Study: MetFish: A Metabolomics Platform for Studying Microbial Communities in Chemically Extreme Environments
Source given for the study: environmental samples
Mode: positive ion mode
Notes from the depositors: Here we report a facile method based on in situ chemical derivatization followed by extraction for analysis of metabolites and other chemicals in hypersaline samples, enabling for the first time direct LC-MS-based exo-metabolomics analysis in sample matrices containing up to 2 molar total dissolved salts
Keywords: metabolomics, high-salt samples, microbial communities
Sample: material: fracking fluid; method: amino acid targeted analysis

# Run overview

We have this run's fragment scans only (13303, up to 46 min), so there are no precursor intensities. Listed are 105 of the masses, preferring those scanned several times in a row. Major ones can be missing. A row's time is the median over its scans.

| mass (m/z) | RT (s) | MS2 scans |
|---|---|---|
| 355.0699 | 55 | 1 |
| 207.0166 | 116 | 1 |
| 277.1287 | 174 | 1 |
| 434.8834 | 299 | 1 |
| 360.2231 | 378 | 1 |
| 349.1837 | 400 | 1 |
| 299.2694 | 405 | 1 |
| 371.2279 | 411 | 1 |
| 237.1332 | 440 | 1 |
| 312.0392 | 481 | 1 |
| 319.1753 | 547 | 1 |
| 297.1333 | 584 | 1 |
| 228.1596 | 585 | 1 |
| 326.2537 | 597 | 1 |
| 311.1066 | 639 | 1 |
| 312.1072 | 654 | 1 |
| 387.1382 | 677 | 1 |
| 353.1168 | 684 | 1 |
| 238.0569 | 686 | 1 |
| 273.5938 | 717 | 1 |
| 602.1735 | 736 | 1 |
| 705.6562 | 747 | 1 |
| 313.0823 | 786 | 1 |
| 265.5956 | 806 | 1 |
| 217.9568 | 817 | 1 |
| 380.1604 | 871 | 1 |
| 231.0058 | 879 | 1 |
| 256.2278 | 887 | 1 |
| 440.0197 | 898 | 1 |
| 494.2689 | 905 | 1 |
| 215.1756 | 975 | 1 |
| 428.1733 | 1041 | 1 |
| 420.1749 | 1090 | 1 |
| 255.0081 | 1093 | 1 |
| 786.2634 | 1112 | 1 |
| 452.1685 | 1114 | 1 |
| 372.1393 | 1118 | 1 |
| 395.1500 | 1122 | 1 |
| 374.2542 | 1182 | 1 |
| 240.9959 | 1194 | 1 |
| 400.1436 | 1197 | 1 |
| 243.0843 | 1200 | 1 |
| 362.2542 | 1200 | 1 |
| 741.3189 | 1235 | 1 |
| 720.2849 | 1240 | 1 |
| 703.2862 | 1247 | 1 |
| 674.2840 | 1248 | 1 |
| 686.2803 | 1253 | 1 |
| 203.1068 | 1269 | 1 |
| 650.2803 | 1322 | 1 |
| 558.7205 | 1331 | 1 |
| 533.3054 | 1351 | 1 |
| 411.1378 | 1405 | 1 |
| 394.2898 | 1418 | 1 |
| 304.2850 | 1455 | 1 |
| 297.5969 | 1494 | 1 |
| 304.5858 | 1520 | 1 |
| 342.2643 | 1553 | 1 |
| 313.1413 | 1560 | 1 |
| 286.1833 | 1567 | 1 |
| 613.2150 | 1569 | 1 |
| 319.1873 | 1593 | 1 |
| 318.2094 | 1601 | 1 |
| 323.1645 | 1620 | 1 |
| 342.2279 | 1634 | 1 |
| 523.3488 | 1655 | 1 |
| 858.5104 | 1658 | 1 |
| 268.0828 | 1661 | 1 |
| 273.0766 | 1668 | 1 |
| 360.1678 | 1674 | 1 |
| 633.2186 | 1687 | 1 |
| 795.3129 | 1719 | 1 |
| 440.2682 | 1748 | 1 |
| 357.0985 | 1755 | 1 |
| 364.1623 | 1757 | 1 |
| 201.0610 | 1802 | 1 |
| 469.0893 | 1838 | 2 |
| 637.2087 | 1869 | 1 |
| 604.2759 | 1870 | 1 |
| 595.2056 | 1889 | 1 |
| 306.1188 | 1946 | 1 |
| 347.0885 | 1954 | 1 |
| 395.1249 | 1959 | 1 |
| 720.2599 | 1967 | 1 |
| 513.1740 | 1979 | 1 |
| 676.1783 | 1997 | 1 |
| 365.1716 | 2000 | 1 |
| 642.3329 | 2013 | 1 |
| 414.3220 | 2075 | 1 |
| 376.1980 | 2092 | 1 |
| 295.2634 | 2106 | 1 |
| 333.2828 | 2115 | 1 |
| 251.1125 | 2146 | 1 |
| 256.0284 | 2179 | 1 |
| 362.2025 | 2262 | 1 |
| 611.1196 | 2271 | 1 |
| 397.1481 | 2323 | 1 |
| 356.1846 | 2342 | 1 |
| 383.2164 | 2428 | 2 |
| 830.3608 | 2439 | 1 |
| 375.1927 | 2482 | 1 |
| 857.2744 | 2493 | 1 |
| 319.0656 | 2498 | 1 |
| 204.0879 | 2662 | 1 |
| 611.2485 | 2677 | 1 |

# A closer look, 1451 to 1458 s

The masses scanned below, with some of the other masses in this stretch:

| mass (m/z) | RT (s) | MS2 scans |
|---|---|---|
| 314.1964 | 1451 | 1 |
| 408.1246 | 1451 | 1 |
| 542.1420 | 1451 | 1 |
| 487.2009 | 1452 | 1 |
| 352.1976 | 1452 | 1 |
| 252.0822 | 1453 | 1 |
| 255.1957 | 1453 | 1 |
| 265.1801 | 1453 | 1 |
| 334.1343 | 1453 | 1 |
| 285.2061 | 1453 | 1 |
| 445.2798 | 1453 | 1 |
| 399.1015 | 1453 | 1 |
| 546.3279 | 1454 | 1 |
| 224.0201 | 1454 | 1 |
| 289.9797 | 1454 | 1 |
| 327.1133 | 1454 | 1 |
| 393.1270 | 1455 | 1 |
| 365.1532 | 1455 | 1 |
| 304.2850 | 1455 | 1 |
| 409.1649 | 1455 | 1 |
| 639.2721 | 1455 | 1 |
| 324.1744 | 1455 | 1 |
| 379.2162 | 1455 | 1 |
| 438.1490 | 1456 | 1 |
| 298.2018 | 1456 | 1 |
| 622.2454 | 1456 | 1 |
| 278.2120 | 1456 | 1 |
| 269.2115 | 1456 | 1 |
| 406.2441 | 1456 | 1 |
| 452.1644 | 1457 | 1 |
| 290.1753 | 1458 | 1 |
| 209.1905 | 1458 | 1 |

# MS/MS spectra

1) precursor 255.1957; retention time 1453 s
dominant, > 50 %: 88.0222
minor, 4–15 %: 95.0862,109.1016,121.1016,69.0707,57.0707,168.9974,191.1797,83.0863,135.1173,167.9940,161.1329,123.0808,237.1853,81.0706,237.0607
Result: C15H27O3+; most likely C15H26O3 as [M+H]+. No structure assigned. Much of the strong signal is not assigned to this ion.

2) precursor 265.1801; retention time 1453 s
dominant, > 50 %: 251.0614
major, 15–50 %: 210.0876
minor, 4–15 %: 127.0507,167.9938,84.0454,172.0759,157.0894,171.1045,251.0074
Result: Not annotated.

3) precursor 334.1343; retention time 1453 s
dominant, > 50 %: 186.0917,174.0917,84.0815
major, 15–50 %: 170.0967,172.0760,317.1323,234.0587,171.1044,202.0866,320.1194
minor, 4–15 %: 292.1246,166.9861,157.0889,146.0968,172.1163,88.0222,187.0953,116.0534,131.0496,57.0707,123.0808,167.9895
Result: Probably not a sample metabolite as such: calcium adduct ion, CaC11H26N4O3S+.

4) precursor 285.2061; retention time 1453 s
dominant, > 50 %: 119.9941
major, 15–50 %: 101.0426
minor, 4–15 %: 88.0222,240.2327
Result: Best ion formula, uncertain: C16H29O4+. This spectrum alone may not be enough to confirm it. Much of the strong signal is not assigned to this ion.

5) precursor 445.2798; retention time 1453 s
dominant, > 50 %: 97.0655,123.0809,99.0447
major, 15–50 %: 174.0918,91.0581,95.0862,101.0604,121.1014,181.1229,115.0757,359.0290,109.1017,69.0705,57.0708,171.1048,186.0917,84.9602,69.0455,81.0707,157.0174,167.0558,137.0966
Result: Low-mass fragments fit 137.0966 C9H13O+, 123.0809 C8H11O+, 121.1014 C9H13+, 115.0757 C6H11O2+, 109.1017 C8H13+, 101.0604 C5H9O2+, 99.0447 C5H7O2+, 97.0655 C6H9O+, 95.0862 C7H11+, 81.0707 C6H9+, 69.0705 C5H9+, 69.0455 C3H5N2+, 57.0708 C4H9+.

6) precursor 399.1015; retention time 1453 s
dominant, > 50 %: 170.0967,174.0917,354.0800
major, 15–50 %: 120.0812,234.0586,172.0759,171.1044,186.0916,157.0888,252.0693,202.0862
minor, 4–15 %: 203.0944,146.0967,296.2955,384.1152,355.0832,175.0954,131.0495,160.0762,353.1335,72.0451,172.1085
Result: Tentative formulas, best first: C20H19N2O5S+, score 0.73. If right, neutral C20H18N2O5S, [M+H]+. Assuming C20H19N2O5S+: fragments: 354.0800 C19H16NO4S+, 234.0586 C12H12NO2S+, 186.0916 C12H12NO+, 172.0759 C11H10NO+, 160.0762 C10H10NO+, 146.0967 C10H12N+, 131.0495 C9H7O+, 120.0812 C8H10N+, 72.0451 C3H6NO+.

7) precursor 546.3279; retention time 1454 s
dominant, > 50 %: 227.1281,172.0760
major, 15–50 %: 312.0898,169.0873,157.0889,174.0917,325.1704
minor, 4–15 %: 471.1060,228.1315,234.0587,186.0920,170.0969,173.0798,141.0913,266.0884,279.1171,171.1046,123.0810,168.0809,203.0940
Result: Low-mass fragments fit 169.0873 C9H13O3+.

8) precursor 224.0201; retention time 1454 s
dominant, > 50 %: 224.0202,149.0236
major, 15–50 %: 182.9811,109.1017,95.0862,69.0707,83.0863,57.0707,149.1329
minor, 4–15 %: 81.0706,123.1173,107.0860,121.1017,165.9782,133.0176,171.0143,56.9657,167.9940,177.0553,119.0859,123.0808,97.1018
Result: Best ion formula, uncertain: C10H10NOS2+. This spectrum alone may not be enough to confirm it.

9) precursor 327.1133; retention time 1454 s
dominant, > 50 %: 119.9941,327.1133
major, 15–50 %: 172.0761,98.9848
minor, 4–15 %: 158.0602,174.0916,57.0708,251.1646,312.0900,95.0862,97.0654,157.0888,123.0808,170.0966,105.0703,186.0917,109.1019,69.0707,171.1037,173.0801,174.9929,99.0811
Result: Low-mass fragments fit 109.1019 C8H13+, 105.0703 C8H9+, 99.0811 C6H11O+, 97.0654 C6H9O+, 95.0862 C7H11+, 69.0707 C5H9+, 57.0708 C4H9+.

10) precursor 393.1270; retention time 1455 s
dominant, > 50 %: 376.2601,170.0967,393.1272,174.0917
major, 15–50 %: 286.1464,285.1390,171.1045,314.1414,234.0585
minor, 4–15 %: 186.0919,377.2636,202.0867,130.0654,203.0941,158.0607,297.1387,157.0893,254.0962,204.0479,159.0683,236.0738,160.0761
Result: Low-mass fragments fit 130.0654 C9H8N+.

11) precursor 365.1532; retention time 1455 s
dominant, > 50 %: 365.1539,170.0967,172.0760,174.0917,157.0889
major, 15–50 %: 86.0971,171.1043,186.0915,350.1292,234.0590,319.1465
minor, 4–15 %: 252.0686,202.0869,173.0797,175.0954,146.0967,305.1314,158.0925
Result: Tentatively CC(C)CC(NS(=O)(=O)c1cccc2c(N(C)C)cccc12)C(=O)O or a related isomer (C18H24N2O4S, [M+H]+).
Fragment ions: 365.1539 = C18H25N2O4S+ (precursor) | 234.0590 = C12H12NO2S+ | 202.0869 = C12H12NO2+ | 186.0915 = C12H12NO+ | 172.0760 = C11H10NO+ | 157.0889 = C11H11N+• | 146.0967 = C10H12N+ | 86.0971 = C5H12N+
Ranked candidates for C18H24N2O4S [M+H]+: CC(C)CC(NS(=O)(=O)c1cccc2c(N(C)C)cccc12)C(=O)O, p=0.34 | CCC(C)C(NS(=O)(=O)c1cccc2c(N(C)C)cccc12)C(=O)O, p=0.14 | none of these, p=0.52

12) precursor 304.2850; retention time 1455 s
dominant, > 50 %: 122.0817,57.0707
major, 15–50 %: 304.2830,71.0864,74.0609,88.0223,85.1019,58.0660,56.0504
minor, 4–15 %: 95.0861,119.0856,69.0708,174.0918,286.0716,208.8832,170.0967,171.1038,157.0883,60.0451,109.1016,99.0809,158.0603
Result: C17H38NO3+; most likely C17H37NO3 as [M+H]+. No structure assigned.
Fragment ions: 304.2830 = C17H38NO3+ (precursor) | 122.0817 = C4H12NO3+ | 119.0856 = C9H11+ | 109.1016 = C8H13+ | 99.0809 = C6H11O+ | 95.0861 = C7H11+ | 85.1019 = C6H13+ | 74.0609 = C3H8NO+ | 71.0864 = C5H11+ | 69.0708 = C5H9+ | 60.0451 = C2H6NO+ | 58.0660 = C3H8N+ | 57.0707 = C4H9+ | 56.0504 = C3H6N+
Ranked candidates for C17H37NO3 [M+H]+: N,N-bis(2-hydroxyethyl)tridecan-1-amine oxide, CCCCCCCCCCCCC[N+]([O-])(CCO)CCO, p=0.30 | CCCCCCCCCCCC(C)[N+]([O-])(CCO)CCO (in silico), p=0.03 | none of these, p=0.67

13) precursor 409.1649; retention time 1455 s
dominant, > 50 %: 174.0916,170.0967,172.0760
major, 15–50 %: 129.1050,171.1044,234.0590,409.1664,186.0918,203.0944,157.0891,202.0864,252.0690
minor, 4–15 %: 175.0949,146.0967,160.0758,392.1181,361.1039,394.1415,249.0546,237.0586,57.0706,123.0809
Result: Low-mass fragments fit 146.0967 C10H12N+, 123.0809 C8H11O+, 57.0706 C4H9+.

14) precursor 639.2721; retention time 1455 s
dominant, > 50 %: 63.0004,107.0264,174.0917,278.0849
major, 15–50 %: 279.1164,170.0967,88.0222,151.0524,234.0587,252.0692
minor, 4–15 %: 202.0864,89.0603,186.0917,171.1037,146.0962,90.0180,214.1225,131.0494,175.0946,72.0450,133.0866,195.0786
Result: Low-mass fragments fit 133.0866 C6H13O3+, 89.0603 C4H9O2+, 72.0450 C3H6NO+.

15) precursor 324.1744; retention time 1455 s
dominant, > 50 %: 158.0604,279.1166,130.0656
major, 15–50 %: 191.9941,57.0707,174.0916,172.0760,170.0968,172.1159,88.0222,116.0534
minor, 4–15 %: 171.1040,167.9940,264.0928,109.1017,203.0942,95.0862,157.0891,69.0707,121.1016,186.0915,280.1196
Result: Losses from the precursor: C2H7N to 279.1166. Low-mass fragments fit 130.0656 C9H8N+, 121.1016 C9H13+, 109.1017 C8H13+, 95.0862 C7H11+, 69.0707 C5H9+, 57.0707 C4H9+. Tentative formulas, best first: C16H26N3O2S+, score 0.36.

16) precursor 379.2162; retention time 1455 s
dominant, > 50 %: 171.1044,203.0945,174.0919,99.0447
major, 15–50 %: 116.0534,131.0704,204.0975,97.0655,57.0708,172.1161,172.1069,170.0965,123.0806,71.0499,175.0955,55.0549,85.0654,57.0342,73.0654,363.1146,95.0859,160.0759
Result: Low-mass fragments fit 99.0447 C5H7O2+, 97.0655 C6H9O+, 95.0859 C7H11+, 85.0654 C5H9O+, 73.0654 C4H9O+, 71.0499 C4H7O+, 57.0708 C4H9+, 57.0342 C3H5O+, 55.0549 C4H7+.

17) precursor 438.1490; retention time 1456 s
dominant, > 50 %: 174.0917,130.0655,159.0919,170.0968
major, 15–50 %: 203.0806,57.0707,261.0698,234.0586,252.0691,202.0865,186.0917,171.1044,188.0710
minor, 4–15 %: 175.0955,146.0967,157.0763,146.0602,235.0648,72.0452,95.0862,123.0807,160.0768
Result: [M+H]+ of C23H23N3O4S; best candidate, uncertain: CN(C)c1cccc2c(S(=O)(=O)NC(Cc3c[nH]c4ccccc34)C(=O)O)cccc12.
Fragment ions: 261.0698 = C13H13N2O2S+ | 234.0586 = C12H12NO2S+ | 202.0865 = C12H12NO2+ | 188.0710 = C11H10NO2+ | 186.0917 = C12H12NO+ | 160.0768 = C10H10NO+ | 159.0919 = C10H11N2+ | 157.0763 = C10H9N2+ | 146.0967 = C10H12N+ | 146.0602 = C9H8NO+ | 130.0655 = C9H8N+ | 123.0807 = C8H11O+ | 95.0862 = C7H11+ | 72.0452 = C3H6NO+ | 57.0707 = C4H9+
Ranked candidates for C23H23N3O4S [M+H]+: CN(C)c1cccc2c(S(=O)(=O)NC(Cc3c[nH]c4ccccc34)C(=O)O)cccc12, p=0.58 | none of these, p=0.42

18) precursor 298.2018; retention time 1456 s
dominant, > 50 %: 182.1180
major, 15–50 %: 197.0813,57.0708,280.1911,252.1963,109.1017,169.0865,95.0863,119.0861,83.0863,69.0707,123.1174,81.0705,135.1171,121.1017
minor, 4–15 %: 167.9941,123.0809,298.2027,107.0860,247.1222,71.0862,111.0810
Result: The ion is C16H28NO4+.
Fragment ions: 298.2027 = C16H28NO4+ (precursor) | 280.1911 = C16H26NO3+ | 252.1963 = C15H26NO2+ | 197.0813 = C10H13O4+ | 182.1180 = C10H16NO2+ | 169.0865 = C9H13O3+ | 135.1171 = C10H15+ | 123.1174 = C9H15+ | 123.0809 = C8H11O+ | 121.1017 = C9H13+ | 119.0861 = C9H11+ | 111.0810 = C7H11O+ | 109.1017 = C8H13+ | 107.0860 = C8H11+ | 95.0863 = C7H11+ | 83.0863 = C6H11+ | 81.0705 = C6H9+ | 71.0862 = C5H11+ | 69.0707 = C5H9+ | 57.0708 = C4H9+

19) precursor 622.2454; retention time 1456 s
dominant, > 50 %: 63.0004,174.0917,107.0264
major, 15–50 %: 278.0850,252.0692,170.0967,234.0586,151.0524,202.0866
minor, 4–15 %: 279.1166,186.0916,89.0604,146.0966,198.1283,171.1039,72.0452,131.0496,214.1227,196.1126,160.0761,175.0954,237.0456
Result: Low-mass fragments fit 146.0966 C10H12N+, 89.0604 C4H9O2+, 72.0452 C3H6NO+.

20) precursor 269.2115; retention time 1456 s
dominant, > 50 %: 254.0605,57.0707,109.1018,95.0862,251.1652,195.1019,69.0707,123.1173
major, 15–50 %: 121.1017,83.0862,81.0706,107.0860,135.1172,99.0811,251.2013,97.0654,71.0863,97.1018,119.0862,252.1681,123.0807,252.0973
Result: C16H29O3+; most likely C16H28O3 as [M+H]+. No structure assigned.
Fragment ions: 251.2013 = C16H27O2+ | 135.1172 = C10H15+ | 123.1173 = C9H15+ | 123.0807 = C8H11O+ | 121.1017 = C9H13+ | 119.0862 = C9H11+ | 109.1018 = C8H13+ | 107.0860 = C8H11+ | 99.0811 = C6H11O+ | 97.1018 = C7H13+ | 97.0654 = C6H9O+ | 95.0862 = C7H11+ | 83.0862 = C6H11+ | 81.0706 = C6H9+ | 71.0863 = C5H11+ | 69.0707 = C5H9+ | 57.0707 = C4H9+

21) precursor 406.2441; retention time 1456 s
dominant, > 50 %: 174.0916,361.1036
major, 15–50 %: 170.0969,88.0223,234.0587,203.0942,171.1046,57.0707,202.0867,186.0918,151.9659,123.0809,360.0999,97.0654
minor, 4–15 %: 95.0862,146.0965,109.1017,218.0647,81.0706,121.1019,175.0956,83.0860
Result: Low-mass fragments fit 146.0965 C10H12N+, 123.0809 C8H11O+, 121.1019 C9H13+, 109.1017 C8H13+, 97.0654 C6H9O+, 95.0862 C7H11+, 83.0860 C6H11+, 81.0706 C6H9+, 57.0707 C4H9+.

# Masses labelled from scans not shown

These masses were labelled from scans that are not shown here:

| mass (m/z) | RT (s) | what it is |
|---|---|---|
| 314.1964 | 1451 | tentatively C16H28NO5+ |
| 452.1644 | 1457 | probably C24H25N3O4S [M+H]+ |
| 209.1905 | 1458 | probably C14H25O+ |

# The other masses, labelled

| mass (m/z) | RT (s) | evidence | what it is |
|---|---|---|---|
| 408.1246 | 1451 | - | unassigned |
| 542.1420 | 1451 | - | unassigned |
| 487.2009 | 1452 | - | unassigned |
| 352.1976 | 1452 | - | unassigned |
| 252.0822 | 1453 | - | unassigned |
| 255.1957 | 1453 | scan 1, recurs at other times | probably C15H26O3 [M+H]+ (the spectrum may be mixed) (perhaps background, or a peak's tail) |
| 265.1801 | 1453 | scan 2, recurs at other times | unassigned (perhaps background, or a peak's tail) |
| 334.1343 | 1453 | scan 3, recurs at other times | probably a calcium adduct ion (perhaps background, or a peak's tail) |
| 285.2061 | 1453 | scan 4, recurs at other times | tentatively C16H29O4+ (the spectrum may be mixed) (perhaps background, or a peak's tail) |
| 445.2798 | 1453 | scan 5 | unassigned |
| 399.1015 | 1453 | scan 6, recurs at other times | unassigned (perhaps background, or a peak's tail) |
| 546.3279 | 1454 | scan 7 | unassigned |
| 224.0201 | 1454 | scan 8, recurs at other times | tentatively C10H10NOS2+ (perhaps background, or a peak's tail) |
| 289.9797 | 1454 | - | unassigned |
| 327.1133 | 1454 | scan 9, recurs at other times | unassigned (perhaps background, or a peak's tail) |
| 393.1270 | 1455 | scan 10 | unassigned |
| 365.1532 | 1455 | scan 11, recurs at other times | tentatively CC(C)CC(NS(=O)(=O)c1cccc2c(N(C)C)cccc12)C(=O)O or an isomer, C18H24N2O4S [M+H]+ (perhaps background, or a peak's tail) |
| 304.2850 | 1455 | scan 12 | probably C17H37NO3 [M+H]+ |
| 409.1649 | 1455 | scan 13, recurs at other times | unassigned (perhaps background, or a peak's tail) |
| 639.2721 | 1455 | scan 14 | unassigned |
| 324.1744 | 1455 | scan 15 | unassigned |
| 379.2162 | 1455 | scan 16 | unassigned |
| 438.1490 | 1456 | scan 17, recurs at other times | tentatively CN(C)c1cccc2c(S(=O)(=O)NC(Cc3c[nH]c4ccccc34)C(=O)O)cccc12, C23H23N3O4S [M+H]+ (perhaps background, or a peak's tail) |
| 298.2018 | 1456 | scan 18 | C16H28NO4+ |
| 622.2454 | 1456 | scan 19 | unassigned |
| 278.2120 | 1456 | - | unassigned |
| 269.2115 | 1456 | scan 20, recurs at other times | probably C16H28O3 [M+H]+ (perhaps background, or a peak's tail) |
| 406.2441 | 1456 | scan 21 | unassigned |
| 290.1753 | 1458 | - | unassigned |